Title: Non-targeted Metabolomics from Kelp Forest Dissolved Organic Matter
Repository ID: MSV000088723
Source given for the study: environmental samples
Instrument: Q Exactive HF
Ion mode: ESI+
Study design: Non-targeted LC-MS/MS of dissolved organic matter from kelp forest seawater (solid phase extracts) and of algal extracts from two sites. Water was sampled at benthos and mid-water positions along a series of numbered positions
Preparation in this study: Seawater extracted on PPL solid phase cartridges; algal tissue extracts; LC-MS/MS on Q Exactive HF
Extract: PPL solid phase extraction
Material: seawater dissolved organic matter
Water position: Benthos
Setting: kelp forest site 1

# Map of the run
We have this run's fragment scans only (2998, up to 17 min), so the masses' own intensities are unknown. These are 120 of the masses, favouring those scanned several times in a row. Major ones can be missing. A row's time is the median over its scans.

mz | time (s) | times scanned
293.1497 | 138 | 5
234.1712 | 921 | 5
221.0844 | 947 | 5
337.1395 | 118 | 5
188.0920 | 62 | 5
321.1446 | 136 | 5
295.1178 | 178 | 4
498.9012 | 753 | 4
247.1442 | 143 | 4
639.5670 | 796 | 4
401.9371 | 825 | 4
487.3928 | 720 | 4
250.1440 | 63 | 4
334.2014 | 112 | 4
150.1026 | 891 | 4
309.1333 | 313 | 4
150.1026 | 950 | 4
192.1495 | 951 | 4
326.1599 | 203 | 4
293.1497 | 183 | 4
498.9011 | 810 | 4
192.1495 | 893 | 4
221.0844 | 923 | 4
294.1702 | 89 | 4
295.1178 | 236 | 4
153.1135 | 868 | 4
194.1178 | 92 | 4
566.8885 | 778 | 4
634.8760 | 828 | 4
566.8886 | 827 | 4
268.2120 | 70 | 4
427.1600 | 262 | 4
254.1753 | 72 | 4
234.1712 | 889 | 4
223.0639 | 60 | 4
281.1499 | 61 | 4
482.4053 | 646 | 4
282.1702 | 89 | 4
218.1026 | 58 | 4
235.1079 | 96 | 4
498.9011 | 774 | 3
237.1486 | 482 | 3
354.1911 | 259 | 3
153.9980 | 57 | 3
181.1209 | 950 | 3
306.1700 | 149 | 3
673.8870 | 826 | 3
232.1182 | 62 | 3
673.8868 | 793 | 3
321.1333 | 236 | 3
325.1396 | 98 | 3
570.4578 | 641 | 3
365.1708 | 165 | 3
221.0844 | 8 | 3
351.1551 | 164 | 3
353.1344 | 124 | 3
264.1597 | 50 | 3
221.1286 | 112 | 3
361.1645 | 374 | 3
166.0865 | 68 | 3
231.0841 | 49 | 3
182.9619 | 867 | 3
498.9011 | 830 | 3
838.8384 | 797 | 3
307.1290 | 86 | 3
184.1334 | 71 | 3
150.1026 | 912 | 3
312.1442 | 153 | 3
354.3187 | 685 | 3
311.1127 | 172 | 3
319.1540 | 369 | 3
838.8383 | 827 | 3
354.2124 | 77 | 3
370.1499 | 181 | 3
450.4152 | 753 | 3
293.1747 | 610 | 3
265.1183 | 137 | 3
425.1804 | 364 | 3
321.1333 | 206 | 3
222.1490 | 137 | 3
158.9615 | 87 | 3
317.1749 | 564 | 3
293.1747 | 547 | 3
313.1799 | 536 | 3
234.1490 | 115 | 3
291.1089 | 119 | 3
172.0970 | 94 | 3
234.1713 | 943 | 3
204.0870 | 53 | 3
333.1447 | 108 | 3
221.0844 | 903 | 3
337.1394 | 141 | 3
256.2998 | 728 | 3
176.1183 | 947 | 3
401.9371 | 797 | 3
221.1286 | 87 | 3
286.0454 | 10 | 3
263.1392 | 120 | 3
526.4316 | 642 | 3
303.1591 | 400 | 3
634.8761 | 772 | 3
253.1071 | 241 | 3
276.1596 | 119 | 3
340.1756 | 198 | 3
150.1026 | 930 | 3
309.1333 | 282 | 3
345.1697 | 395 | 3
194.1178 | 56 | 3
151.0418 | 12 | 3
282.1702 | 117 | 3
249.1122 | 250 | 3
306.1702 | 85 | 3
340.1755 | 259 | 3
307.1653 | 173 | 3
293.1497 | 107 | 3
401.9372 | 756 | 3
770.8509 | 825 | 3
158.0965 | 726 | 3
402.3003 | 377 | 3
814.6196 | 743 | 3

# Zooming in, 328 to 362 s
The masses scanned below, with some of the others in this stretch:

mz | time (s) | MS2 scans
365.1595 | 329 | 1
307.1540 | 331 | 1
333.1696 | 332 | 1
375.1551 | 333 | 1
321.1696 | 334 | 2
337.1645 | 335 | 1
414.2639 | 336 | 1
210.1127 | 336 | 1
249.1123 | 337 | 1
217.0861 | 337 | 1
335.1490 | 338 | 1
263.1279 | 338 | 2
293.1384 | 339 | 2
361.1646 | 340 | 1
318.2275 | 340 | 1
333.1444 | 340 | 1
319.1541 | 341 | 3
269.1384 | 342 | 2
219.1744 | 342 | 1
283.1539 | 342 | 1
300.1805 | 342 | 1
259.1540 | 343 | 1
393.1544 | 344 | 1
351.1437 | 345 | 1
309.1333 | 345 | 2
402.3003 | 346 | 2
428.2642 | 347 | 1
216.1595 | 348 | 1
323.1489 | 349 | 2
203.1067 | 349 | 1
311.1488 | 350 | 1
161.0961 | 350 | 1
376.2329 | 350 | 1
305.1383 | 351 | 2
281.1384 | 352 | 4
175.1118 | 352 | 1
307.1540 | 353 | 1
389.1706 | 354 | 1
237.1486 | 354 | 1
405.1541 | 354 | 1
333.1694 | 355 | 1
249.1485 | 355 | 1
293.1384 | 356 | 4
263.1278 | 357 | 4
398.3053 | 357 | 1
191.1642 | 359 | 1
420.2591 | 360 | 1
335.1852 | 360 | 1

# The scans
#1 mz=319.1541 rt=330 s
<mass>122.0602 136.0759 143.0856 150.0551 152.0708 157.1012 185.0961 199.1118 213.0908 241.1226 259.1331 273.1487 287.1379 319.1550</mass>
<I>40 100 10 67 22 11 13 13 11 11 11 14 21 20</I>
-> Composition C18H23O5+; not identified further. Some main peaks are unassigned, so the spectrum may be mixed.

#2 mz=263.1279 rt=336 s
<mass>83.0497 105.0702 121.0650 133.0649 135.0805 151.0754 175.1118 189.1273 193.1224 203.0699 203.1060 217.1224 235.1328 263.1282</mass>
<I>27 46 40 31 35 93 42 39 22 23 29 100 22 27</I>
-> Composition C15H19O4+; not identified further. (p = 1.00).
Peak assignments:
  83.0497 C5H7O+
  105.0702 C8H9+
  121.0650 C8H9O+
  133.0649 C9H9O+
  135.0805 C9H11O+
  151.0754 C9H11O2+
  175.1118 C12H15O+ (C3H4O3 lost)
  189.1273 C13H17O+ (C2H2O3 lost)
  193.1224 C12H17O2+ (C3H2O2 lost)
  203.0699 C12H11O3+ (C3H8O lost)
  217.1224 C14H17O2+ (CH2O2 lost)
  235.1328 C14H19O3+ (CO lost)
  263.1282 precursor

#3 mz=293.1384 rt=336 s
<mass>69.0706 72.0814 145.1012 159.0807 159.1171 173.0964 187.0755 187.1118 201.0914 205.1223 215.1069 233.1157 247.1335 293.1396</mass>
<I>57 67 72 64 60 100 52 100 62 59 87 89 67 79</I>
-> Composition C16H21O5+; not identified further. (p = 1.00).
Peak assignments:
  69.0706 C5H9+
  145.1012 C11H13+
  159.0807 C11H11O+
  159.1171 C12H15+
  173.0964 C12H13O+
  187.0755 C12H11O2+
  187.1118 C13H15O+
  201.0914 C13H13O2+ (C3H8O3 lost)
  205.1223 C13H17O2+ (C3H4O3 lost)
  215.1069 C14H15O2+ (C2H6O3 lost)
  247.1335 C15H19O3+ (CH2O2 lost)
  293.1396 precursor

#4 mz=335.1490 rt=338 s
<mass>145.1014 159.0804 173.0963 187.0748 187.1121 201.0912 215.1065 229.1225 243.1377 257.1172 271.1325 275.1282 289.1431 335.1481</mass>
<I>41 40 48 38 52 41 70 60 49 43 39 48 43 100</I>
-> Composition C18H23O6+; not identified further. (p = 1.00).
Peak assignments:
  145.1014 C11H13+
  159.0804 C11H11O+
  173.0963 C12H13O+
  187.1121 C13H15O+
  201.0912 C13H13O2+
  215.1065 C14H15O2+
  229.1225 C15H17O2+
  243.1377 C16H19O2+ (C2H4O4 lost)
  257.1172 C16H17O3+ (C2H6O3 lost)
  275.1282 C16H19O4+ (C2H4O2 lost)
  335.1481 precursor

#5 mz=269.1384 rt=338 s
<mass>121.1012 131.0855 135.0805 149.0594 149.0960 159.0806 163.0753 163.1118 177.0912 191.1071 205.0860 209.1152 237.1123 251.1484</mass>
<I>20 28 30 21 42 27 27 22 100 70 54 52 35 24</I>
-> Likely formula C14H20O5 ([M+H]+, ion C14H21O5+). (p = 0.95).
Peak assignments:
  121.1012 C9H13+
  131.0855 C10H11+
  135.0805 C9H11O+
  149.0594 C9H9O2+
  149.0960 C10H13O+
  159.0806 C11H11O+
  163.0753 C10H11O2+
  163.1118 C11H15O+
  177.0912 C11H13O2+ (C3H8O3 lost)
  191.1071 C12H15O2+ (C2H6O3 lost)
  205.0860 C12H13O3+
  237.1123 C13H17O4+ (CH4O lost)

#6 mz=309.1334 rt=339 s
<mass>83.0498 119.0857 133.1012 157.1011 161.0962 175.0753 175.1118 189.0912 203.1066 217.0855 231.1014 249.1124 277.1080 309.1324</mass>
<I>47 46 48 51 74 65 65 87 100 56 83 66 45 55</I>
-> Likely formula C16H20O6 ([M+H]+, ion C16H21O6+). (p = 0.86).
Peak assignments:
  83.0498 C5H7O+
  119.0857 C9H11+
  133.1012 C10H13+
  157.1011 C12H13+
  161.0962 C11H13O+
  175.0753 C11H11O2+
  175.1118 C12H15O+
  189.0912 C12H13O2+
  203.1066 C13H15O2+
  217.0855 C13H13O3+ (C3H8O3 lost)
  231.1014 C14H15O3+ (C2H6O3 lost)
  249.1124 C14H17O4+ (C2H4O2 lost)
  277.1080 C15H17O5+ (CH4O lost)
  309.1324 precursor

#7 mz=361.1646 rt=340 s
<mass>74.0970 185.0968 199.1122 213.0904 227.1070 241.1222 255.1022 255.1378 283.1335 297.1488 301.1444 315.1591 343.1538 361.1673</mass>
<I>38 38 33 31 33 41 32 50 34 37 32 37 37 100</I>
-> Likely formula C20H24O6 ([M+H]+, ion C20H25O6+). (p = 0.82).
Peak assignments:
  185.0968 C13H13O+
  199.1122 C14H15O+
  227.1070 C15H15O2+
  241.1222 C16H17O2+
  255.1022 C16H15O3+
  255.1378 C17H19O2+
  283.1335 C18H19O3+ (C2H6O3 lost)
  297.1488 C19H21O3+ (CH2O2 + H2O lost)
  301.1444 C18H21O4+ (C2H4O2 lost)
  315.1591 C19H23O4+ (CH2O2 lost)
  343.1538 C20H23O5+ (H2O lost)
  361.1673 precursor

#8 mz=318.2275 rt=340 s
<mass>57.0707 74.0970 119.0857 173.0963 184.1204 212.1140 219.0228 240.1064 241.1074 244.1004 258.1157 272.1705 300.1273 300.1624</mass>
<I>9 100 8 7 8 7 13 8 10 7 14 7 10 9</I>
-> Ion formula probably C16H32NO5+. (p = 0.57).
Peak assignments:
  57.0707 C4H9+
  74.0970 C4H12N+
  119.0857 C9H11+
  173.0963 C12H13O+

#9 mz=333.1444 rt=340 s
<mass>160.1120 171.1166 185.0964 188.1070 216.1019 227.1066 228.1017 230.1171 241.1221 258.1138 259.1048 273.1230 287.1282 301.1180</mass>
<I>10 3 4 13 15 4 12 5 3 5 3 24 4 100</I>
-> Likely formula C17H20N2O5 ([M+H]+, ion C17H21N2O5+). (p = 0.84).
Peak assignments:
  160.1120 C11H14N+
  188.1070 C12H14NO+
  216.1019 C13H14NO2+
  228.1017 C14H14NO2+
  258.1138 C15H16NO3+ (C2H5NO2 lost)
  301.1180 C16H17N2O4+ (CH4O lost)

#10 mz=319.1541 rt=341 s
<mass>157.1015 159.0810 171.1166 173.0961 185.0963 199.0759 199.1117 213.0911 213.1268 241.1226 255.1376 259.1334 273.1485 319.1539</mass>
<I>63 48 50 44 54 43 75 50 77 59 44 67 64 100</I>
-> Composition C18H23O5+; not identified further. (p = 1.00).
Peak assignments:
  157.1015 C12H13+
  159.0810 C11H11O+
  171.1166 C13H15+
  173.0961 C12H13O+
  185.0963 C13H13O+
  199.0759 C13H11O2+
  199.1117 C14H15O+
  213.0911 C14H13O2+
  241.1226 C16H17O2+ (C2H6O3 lost)
  255.1376 C17H19O2+ (CH2O2 + H2O lost)
  259.1334 C16H19O3+ (C2H4O2 lost)
  273.1485 C17H21O3+ (CH2O2 lost)
  319.1539 precursor

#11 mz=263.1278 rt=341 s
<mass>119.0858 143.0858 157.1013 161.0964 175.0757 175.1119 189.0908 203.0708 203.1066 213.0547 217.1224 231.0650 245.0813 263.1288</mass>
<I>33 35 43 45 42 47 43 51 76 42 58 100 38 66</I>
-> Composition C15H19O4+; not identified further. (p = 1.00).
Peak assignments:
  119.0858 C9H11+
  143.0858 C11H11+
  157.1013 C12H13+
  161.0964 C11H13O+
  175.0757 C11H11O2+ (C4H8O2 lost)
  175.1119 C12H15O+ (C3H4O3 lost)
  189.0908 C12H13O2+ (C3H6O2 lost)
  203.0708 C12H11O3+ (C3H8O lost)
  203.1066 C13H15O2+ (C2H4O2 lost)
  217.1224 C14H17O2+ (CH2O2 lost)
  263.1288 precursor

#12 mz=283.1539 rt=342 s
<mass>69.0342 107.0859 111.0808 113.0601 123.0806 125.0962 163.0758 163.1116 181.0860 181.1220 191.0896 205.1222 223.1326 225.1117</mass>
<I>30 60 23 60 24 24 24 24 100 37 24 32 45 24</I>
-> Likely formula C15H22O5 ([M+H]+, ion C15H23O5+). (p = 0.90).
Peak assignments:
  69.0342 C4H5O+
  107.0859 C8H11+
  111.0808 C7H11O+
  113.0601 C6H9O2+
  123.0806 C8H11O+
  125.0962 C8H13O+
  163.0758 C10H11O2+
  163.1116 C11H15O+
  181.0860 C10H13O3+
  181.1220 C11H17O2+
  205.1222 C13H17O2+ (C2H6O3 lost)
  223.1326 C13H19O3+ (C2H4O2 lost)

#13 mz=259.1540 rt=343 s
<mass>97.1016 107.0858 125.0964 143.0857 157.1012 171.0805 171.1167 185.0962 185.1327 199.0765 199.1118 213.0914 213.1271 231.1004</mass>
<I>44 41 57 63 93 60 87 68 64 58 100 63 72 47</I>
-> Mass differences fit C6H10O5 to 97.1016. By mass alone: 125.0964 C8H13O+, 107.0858 C8H11+, 97.1016 C7H13+.

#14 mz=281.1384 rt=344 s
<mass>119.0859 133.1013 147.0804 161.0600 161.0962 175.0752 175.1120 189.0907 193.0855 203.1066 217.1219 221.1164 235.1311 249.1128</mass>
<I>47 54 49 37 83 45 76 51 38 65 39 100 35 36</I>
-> Composition C15H21O5+; not identified further. (p = 1.00).
Peak assignments:
  119.0859 C9H11+
  133.1013 C10H13+
  147.0804 C10H11O+
  161.0600 C10H9O2+
  161.0962 C11H13O+
  175.0752 C11H11O2+
  175.1120 C12H15O+
  189.0907 C12H13O2+ (C3H8O3 lost)
  193.0855 C11H13O3+ (C4H8O2 lost)
  203.1066 C13H15O2+ (C2H6O3 lost)
  217.1219 C14H17O2+ (CH2O2 + H2O lost)
  249.1128 C14H17O4+ (CH4O lost)

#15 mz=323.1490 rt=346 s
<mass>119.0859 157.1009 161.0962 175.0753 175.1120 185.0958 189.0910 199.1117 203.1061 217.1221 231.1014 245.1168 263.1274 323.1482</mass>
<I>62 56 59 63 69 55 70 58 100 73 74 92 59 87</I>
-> Likely formula C17H22O6 ([M+H]+, ion C17H23O6+). (p = 0.91).
Peak assignments:
  119.0859 C9H11+
  157.1009 C12H13+
  161.0962 C11H13O+
  175.0753 C11H11O2+
  175.1120 C12H15O+
  185.0958 C13H13O+
  189.0910 C12H13O2+
  199.1117 C14H15O+
  217.1221 C14H17O2+
  231.1014 C14H15O3+ (C3H8O3 lost)
  263.1274 C15H19O4+ (C2H4O2 lost)
  323.1482 precursor

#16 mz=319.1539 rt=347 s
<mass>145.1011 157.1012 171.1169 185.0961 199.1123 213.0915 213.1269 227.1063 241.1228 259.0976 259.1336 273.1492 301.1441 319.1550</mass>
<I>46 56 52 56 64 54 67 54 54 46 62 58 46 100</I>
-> Composition C18H23O5+; not identified further. (p = 1.00).
Peak assignments:
  145.1011 C11H13+
  157.1012 C12H13+
  171.1169 C13H15+
  185.0961 C13H13O+
  199.1123 C14H15O+
  213.0915 C14H13O2+
  227.1063 C15H15O2+ (C3H8O3 lost)
  241.1228 C16H17O2+ (C2H6O3 lost)
  259.0976 C15H15O4+ (C3H8O lost)
  259.1336 C16H19O3+ (C2H4O2 lost)
  273.1492 C17H21O3+ (CH2O2 lost)
  301.1441 C18H21O4+ (H2O lost)
  319.1550 precursor

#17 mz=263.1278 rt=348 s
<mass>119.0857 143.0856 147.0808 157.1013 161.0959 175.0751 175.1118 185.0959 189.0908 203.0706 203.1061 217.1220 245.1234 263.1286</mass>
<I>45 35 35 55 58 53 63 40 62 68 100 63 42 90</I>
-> Composition C15H19O4+; not identified further. (p = 1.00).
Peak assignments:
  119.0857 C9H11+
  143.0856 C11H11+
  147.0808 C10H11O+
  157.1013 C12H13+
  161.0959 C11H13O+
  175.0751 C11H11O2+ (C4H8O2 lost)
  175.1118 C12H15O+ (C3H4O3 lost)
  185.0959 C13H13O+ (C2H6O3 lost)
  189.0908 C12H13O2+ (C3H6O2 lost)
  203.0706 C12H11O3+ (C3H8O lost)
  217.1220 C14H17O2+ (CH2O2 lost)
  263.1286 precursor

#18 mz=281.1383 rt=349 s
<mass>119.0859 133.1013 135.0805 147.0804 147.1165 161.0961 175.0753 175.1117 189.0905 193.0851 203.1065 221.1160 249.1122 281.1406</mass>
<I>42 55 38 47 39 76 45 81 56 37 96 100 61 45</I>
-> Composition C15H21O5+; not identified further. (p = 1.00).
Peak assignments:
  119.0859 C9H11+
  133.1013 C10H13+
  135.0805 C9H11O+
  147.0804 C10H11O+
  147.1165 C11H15+
  161.0961 C11H13O+
  175.0753 C11H11O2+
  175.1117 C12H15O+
  189.0905 C12H13O2+ (C3H8O3 lost)
  203.1065 C13H15O2+ (C2H6O3 lost)
  249.1122 C14H17O4+ (CH4O lost)
  281.1406 precursor

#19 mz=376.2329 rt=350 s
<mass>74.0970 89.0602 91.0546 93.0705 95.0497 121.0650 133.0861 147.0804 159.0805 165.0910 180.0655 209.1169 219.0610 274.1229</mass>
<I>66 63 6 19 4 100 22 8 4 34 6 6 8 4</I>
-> Composition C18H34NO7+; not identified further. (p = 1.00).
Peak assignments:
  89.0602 C4H9O2+
  91.0546 C7H7+
  93.0705 C7H9+
  95.0497 C6H7O+
  121.0650 C8H9O+
  133.0861 C6H13O3+
  147.0804 C10H11O+
  165.0910 C10H13O2+
  180.0655 C9H10NO3+

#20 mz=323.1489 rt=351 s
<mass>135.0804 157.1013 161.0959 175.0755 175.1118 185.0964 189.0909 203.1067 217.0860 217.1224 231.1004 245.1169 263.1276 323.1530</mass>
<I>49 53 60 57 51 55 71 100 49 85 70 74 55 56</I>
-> Likely formula C17H22O6 ([M+H]+, ion C17H23O6+). (p = 0.88).
Peak assignments:
  135.0804 C9H11O+
  157.1013 C12H13+
  161.0959 C11H13O+
  175.0755 C11H11O2+
  175.1118 C12H15O+
  185.0964 C13H13O+
  189.0909 C12H13O2+
  203.1067 C13H15O2+
  217.0860 C13H13O3+
  217.1224 C14H17O2+
  245.1169 C15H17O3+ (C2H6O3 lost)
  263.1276 C15H19O4+ (C2H4O2 lost)
  323.1530 precursor

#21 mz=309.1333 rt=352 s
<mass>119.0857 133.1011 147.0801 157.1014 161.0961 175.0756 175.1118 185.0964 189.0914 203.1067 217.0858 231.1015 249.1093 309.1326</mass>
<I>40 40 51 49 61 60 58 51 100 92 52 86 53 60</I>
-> Likely formula C16H20O6 ([M+H]+, ion C16H21O6+). (p = 0.86).
Peak assignments:
  119.0857 C9H11+
  133.1011 C10H13+
  147.0801 C10H11O+
  157.1014 C12H13+
  161.0961 C11H13O+
  175.0756 C11H11O2+
  175.1118 C12H15O+
  185.0964 C13H13O+
  189.0914 C12H13O2+
  203.1067 C13H15O2+
  217.0858 C13H13O3+ (C3H8O3 lost)
  231.1015 C14H15O3+ (C2H6O3 lost)
  309.1326 precursor

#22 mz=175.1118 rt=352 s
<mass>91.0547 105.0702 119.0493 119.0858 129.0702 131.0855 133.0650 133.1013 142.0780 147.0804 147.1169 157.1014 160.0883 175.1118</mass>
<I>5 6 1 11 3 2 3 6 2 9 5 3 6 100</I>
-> Composition C12H15O+; not identified further. (p = 1.00).
Peak assignments:
  91.0547 C7H7+ (C5H8O lost)
  105.0702 C8H9+ (C4H6O lost)
  119.0493 C8H7O+ (C4H8 lost)
  119.0858 C9H11+ (C3H4O lost)
  129.0702 C10H9+ (C2H6O lost)
  131.0855 C10H11+ (C2H4O lost)
  133.0650 C9H9O+ (C3H6 lost)
  133.1013 C10H13+ (C2H2O lost)
  142.0780 C11H10+•
  147.0804 C10H11O+ (C2H4 lost)
  147.1169 C11H15+ (CO lost)
  157.1014 C12H13+ (H2O lost)
  160.0883 C11H12O+•
  175.1118 precursor

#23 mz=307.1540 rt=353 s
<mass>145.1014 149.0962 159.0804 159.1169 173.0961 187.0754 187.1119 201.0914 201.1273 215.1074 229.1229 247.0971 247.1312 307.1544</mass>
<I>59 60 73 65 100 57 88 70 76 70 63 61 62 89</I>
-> Composition C17H23O5+; not identified further. (p = 1.00).
Peak assignments:
  145.1014 C11H13+
  149.0962 C10H13O+
  159.0804 C11H11O+
  159.1169 C12H15+
  173.0961 C12H13O+
  187.0754 C12H11O2+
  187.1119 C13H15O+
  201.0914 C13H13O2+
  201.1273 C14H17O+
  215.1074 C14H15O2+ (C3H8O3 lost)
  229.1229 C15H17O2+ (C2H6O3 lost)
  247.0971 C14H15O4+ (C3H8O lost)
  307.1544 precursor

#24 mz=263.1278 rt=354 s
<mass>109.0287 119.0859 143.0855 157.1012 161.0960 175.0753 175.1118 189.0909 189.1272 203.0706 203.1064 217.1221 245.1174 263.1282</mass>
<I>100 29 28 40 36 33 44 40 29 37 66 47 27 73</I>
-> Likely formula C15H18O4 ([M+H]+, ion C15H19O4+). (p = 0.84).
Peak assignments:
  109.0287 C6H5O2+
  119.0859 C9H11+
  143.0855 C11H11+
  157.1012 C12H13+
  161.0960 C11H13O+
  175.0753 C11H11O2+ (C4H8O2 lost)
  175.1118 C12H15O+ (C3H4O3 lost)
  189.0909 C12H13O2+ (C3H6O2 lost)
  189.1272 C13H17O+ (C2H2O3 lost)
  203.0706 C12H11O3+ (C3H8O lost)
  203.1064 C13H15O2+ (C2H4O2 lost)
  217.1221 C14H17O2+ (CH2O2 lost)
  245.1174 C15H17O3+ (H2O lost)
  263.1282 precursor

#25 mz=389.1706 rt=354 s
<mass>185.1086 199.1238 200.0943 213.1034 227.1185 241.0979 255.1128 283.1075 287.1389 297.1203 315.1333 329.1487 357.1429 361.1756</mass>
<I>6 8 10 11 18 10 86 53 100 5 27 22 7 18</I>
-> Likely formula C20H24N2O6 ([M+H]+, ion C20H25N2O6+). (p = 0.89).
Peak assignments:
  185.1086 C12H13N2+
  199.1238 C13H15N2+
  213.1034 C13H13N2O+
  227.1185 C14H15N2O+
  241.0979 C14H13N2O2+
  255.1128 C15H15N2O2+
  283.1075 C16H15N2O3+
  287.1389 C16H19N2O3+
  361.1756 C19H25N2O5+ (CO lost)

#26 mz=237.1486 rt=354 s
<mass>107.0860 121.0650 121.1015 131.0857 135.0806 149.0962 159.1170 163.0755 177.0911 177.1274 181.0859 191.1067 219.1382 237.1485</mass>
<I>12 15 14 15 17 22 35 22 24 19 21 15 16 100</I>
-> Likely formula C14H20O3 ([M+H]+, ion C14H21O3+). (p = 0.72).
Peak assignments:
  107.0860 C8H11+
  121.0650 C8H9O+
  121.1015 C9H13+
  131.0857 C10H11+
  135.0806 C9H11O+
  149.0962 C10H13O+ (C4H8O2 lost)
  159.1170 C12H15+ (C2H6O3 lost)
  163.0755 C10H11O2+ (C4H10O lost)
  177.0911 C11H13O2+ (C3H8O lost)
  177.1274 C12H17O+ (C2H4O2 lost)
  181.0859 C10H13O3+ (C4H8 lost)
  191.1067 C12H15O2+ (C2H6O lost)
  219.1382 C14H19O2+ (H2O lost)
  237.1485 precursor

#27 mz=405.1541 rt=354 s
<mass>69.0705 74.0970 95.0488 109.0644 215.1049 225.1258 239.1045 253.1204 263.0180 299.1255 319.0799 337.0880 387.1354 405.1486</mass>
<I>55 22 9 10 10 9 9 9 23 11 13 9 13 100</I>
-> By mass alone: 74.0970 C4H12N+, 69.0705 C5H9+.

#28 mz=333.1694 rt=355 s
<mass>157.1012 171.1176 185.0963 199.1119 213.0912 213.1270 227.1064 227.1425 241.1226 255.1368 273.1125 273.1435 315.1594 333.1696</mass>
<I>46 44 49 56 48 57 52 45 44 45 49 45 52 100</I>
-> Composition C19H25O5+; not identified further. (p = 1.00).
Peak assignments:
  157.1012 C12H13+
  171.1176 C13H15+
  185.0963 C13H13O+
  199.1119 C14H15O+
  213.0912 C14H13O2+
  213.1270 C15H17O+
  227.1064 C15H15O2+
  241.1226 C16H17O2+ (C3H8O3 lost)
  273.1125 C16H17O4+ (C3H8O lost)
  315.1594 C19H23O4+ (H2O lost)
  333.1696 precursor

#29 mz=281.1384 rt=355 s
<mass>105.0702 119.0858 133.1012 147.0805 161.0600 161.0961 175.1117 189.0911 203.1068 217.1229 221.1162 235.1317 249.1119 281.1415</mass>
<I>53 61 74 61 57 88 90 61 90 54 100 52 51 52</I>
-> Mass differences fit CH4O to 249.1119, CH2O2 + H2O to 217.1229, C6H10O5 to 119.0858. By mass alone: 161.0961 C11H13O+, 147.0805 C10H11O+, 133.1012 C10H13+, 119.0858 C9H11+, 105.0702 C8H9+.

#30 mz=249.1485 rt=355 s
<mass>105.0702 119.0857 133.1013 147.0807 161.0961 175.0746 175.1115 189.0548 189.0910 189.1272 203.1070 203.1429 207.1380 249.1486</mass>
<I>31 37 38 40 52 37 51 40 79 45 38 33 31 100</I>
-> Composition C15H21O3+; not identified further. (p = 1.00).
Peak assignments:
  105.0702 C8H9+
  119.0857 C9H11+
  133.1013 C10H13+
  147.0807 C10H11O+
  161.0961 C11H13O+ (C4H8O2 lost)
  175.1115 C12H15O+ (C3H6O2 lost)
  189.0910 C12H13O2+ (C3H8O lost)
  189.1272 C13H17O+ (C2H4O2 lost)
  203.1070 C13H15O2+ (C2H6O lost)
  203.1429 C14H19O+ (CH2O2 lost)
  207.1380 C13H19O2+ (C2H2O lost)
  249.1486 precursor

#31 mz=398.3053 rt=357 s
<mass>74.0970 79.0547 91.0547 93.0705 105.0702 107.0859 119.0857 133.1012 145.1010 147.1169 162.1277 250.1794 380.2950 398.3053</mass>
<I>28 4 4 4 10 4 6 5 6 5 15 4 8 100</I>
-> Composition C26H40NO2+; not identified further. (p = 0.99).
Peak assignments:
  74.0970 C4H12N+
  79.0547 C6H7+
  91.0547 C7H7+
  93.0705 C7H9+
  105.0702 C8H9+
  107.0859 C8H11+
  119.0857 C9H11+
  133.1012 C10H13+
  145.1010 C11H13+
  147.1169 C11H15+
  162.1277 C11H16N+
  380.2950 C26H38NO+ (H2O lost)
  398.3053 precursor

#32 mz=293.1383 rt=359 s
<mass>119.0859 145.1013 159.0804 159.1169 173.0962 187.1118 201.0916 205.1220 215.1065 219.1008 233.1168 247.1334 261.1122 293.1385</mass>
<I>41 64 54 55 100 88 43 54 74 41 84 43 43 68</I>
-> Composition C16H21O5+; not identified further. (p = 1.00).
Peak assignments:
  119.0859 C9H11+
  145.1013 C11H13+
  159.0804 C11H11O+
  159.1169 C12H15+
  173.0962 C12H13O+
  187.1118 C13H15O+
  201.0916 C13H13O2+ (C3H8O3 lost)
  205.1220 C13H17O2+ (C3H4O3 lost)
  215.1065 C14H15O2+ (C2H6O3 lost)
  233.1168 C14H17O3+ (C2H4O2 lost)
  247.1334 C15H19O3+ (CH2O2 lost)
  261.1122 C15H17O4+ (CH4O lost)
  293.1385 precursor

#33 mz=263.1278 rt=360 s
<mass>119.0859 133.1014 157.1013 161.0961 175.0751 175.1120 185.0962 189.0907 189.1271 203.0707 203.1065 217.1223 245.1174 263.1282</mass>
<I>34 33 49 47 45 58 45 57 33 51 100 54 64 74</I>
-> Composition C15H19O4+; not identified further. (p = 1.00).
Peak assignments:
  119.0859 C9H11+
  133.1014 C10H13+
  157.1013 C12H13+
  161.0961 C11H13O+
  175.0751 C11H11O2+ (C4H8O2 lost)
  175.1120 C12H15O+ (C3H4O3 lost)
  185.0962 C13H13O+ (C2H6O3 lost)
  189.0907 C12H13O2+ (C3H6O2 lost)
  189.1271 C13H17O+ (C2H2O3 lost)
  203.0707 C12H11O3+ (C3H8O lost)
  203.1065 C13H15O2+ (C2H4O2 lost)
  217.1223 C14H17O2+ (CH2O2 lost)
  245.1174 C15H17O3+ (H2O lost)
  263.1282 precursor

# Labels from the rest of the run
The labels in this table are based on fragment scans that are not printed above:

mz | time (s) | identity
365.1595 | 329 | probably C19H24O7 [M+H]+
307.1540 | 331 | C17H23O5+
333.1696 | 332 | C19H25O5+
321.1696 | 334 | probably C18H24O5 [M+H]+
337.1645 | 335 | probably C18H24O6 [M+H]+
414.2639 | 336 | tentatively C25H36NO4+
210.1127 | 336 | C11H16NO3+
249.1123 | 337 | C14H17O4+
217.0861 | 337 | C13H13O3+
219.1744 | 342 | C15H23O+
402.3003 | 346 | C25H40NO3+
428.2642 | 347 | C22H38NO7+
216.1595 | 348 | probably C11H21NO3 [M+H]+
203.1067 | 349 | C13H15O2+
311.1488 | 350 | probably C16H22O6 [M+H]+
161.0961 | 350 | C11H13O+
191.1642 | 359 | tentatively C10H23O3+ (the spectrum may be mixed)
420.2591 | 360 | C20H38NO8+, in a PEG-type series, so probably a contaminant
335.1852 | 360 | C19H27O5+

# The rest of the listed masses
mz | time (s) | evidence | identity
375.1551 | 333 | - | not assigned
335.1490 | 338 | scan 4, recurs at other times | C18H23O6+ (perhaps background, or a peak's tail)
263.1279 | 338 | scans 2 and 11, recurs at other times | C15H19O4+ (perhaps background, or a peak's tail)
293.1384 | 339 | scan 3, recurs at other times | C16H21O5+ (perhaps background, or a peak's tail)
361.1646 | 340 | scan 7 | probably C20H24O6 [M+H]+
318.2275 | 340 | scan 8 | tentatively C16H32NO5+
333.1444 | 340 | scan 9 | probably C17H20N2O5 [M+H]+
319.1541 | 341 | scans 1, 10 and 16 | probably C18H23O5+ (the spectrum may be mixed)
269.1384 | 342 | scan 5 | probably C14H20O5 [M+H]+
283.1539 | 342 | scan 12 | probably C15H22O5 [M+H]+
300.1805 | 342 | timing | probably [M+NH4]+ of the molecule that gives 283.1539 (C15H22O5)
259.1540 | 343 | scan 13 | not assigned
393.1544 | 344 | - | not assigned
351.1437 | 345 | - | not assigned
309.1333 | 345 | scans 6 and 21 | probably C16H20O6 [M+H]+
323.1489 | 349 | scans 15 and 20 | probably C17H22O6 [M+H]+
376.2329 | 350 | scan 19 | C18H34NO7+, in a PEG-type series, so probably a contaminant
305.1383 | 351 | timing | probably [M+H-H2O]+ of the molecule that gives 323.1489 (C17H22O6)
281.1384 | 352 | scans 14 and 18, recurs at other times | C15H21O5+ (perhaps background, or a peak's tail)
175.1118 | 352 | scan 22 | C12H15O+
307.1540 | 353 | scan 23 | C17H23O5+
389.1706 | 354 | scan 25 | probably C20H24N2O6 [M+H]+
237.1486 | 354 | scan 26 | probably C14H20O3 [M+H]+
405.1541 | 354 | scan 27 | not assigned
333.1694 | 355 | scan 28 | C19H25O5+
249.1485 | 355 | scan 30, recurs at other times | C15H21O3+ (perhaps background, or a peak's tail)
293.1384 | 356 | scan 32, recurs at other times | C16H21O5+ (perhaps background, or a peak's tail)
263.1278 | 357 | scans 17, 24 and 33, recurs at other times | probably C15H18O4 [M+H]+ (perhaps background, or a peak's tail)
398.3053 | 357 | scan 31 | C26H40NO2+

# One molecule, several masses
- At 342 s, 2 masses probably come from one molecule, C15H22O5: 283.1539 [M+H]+ and 300.1805 [M+NH4]+.
- At 349 s, 2 masses probably come from one molecule, C17H22O6: 323.1489 [M+H]+ and 305.1383 [M+H-H2O]+.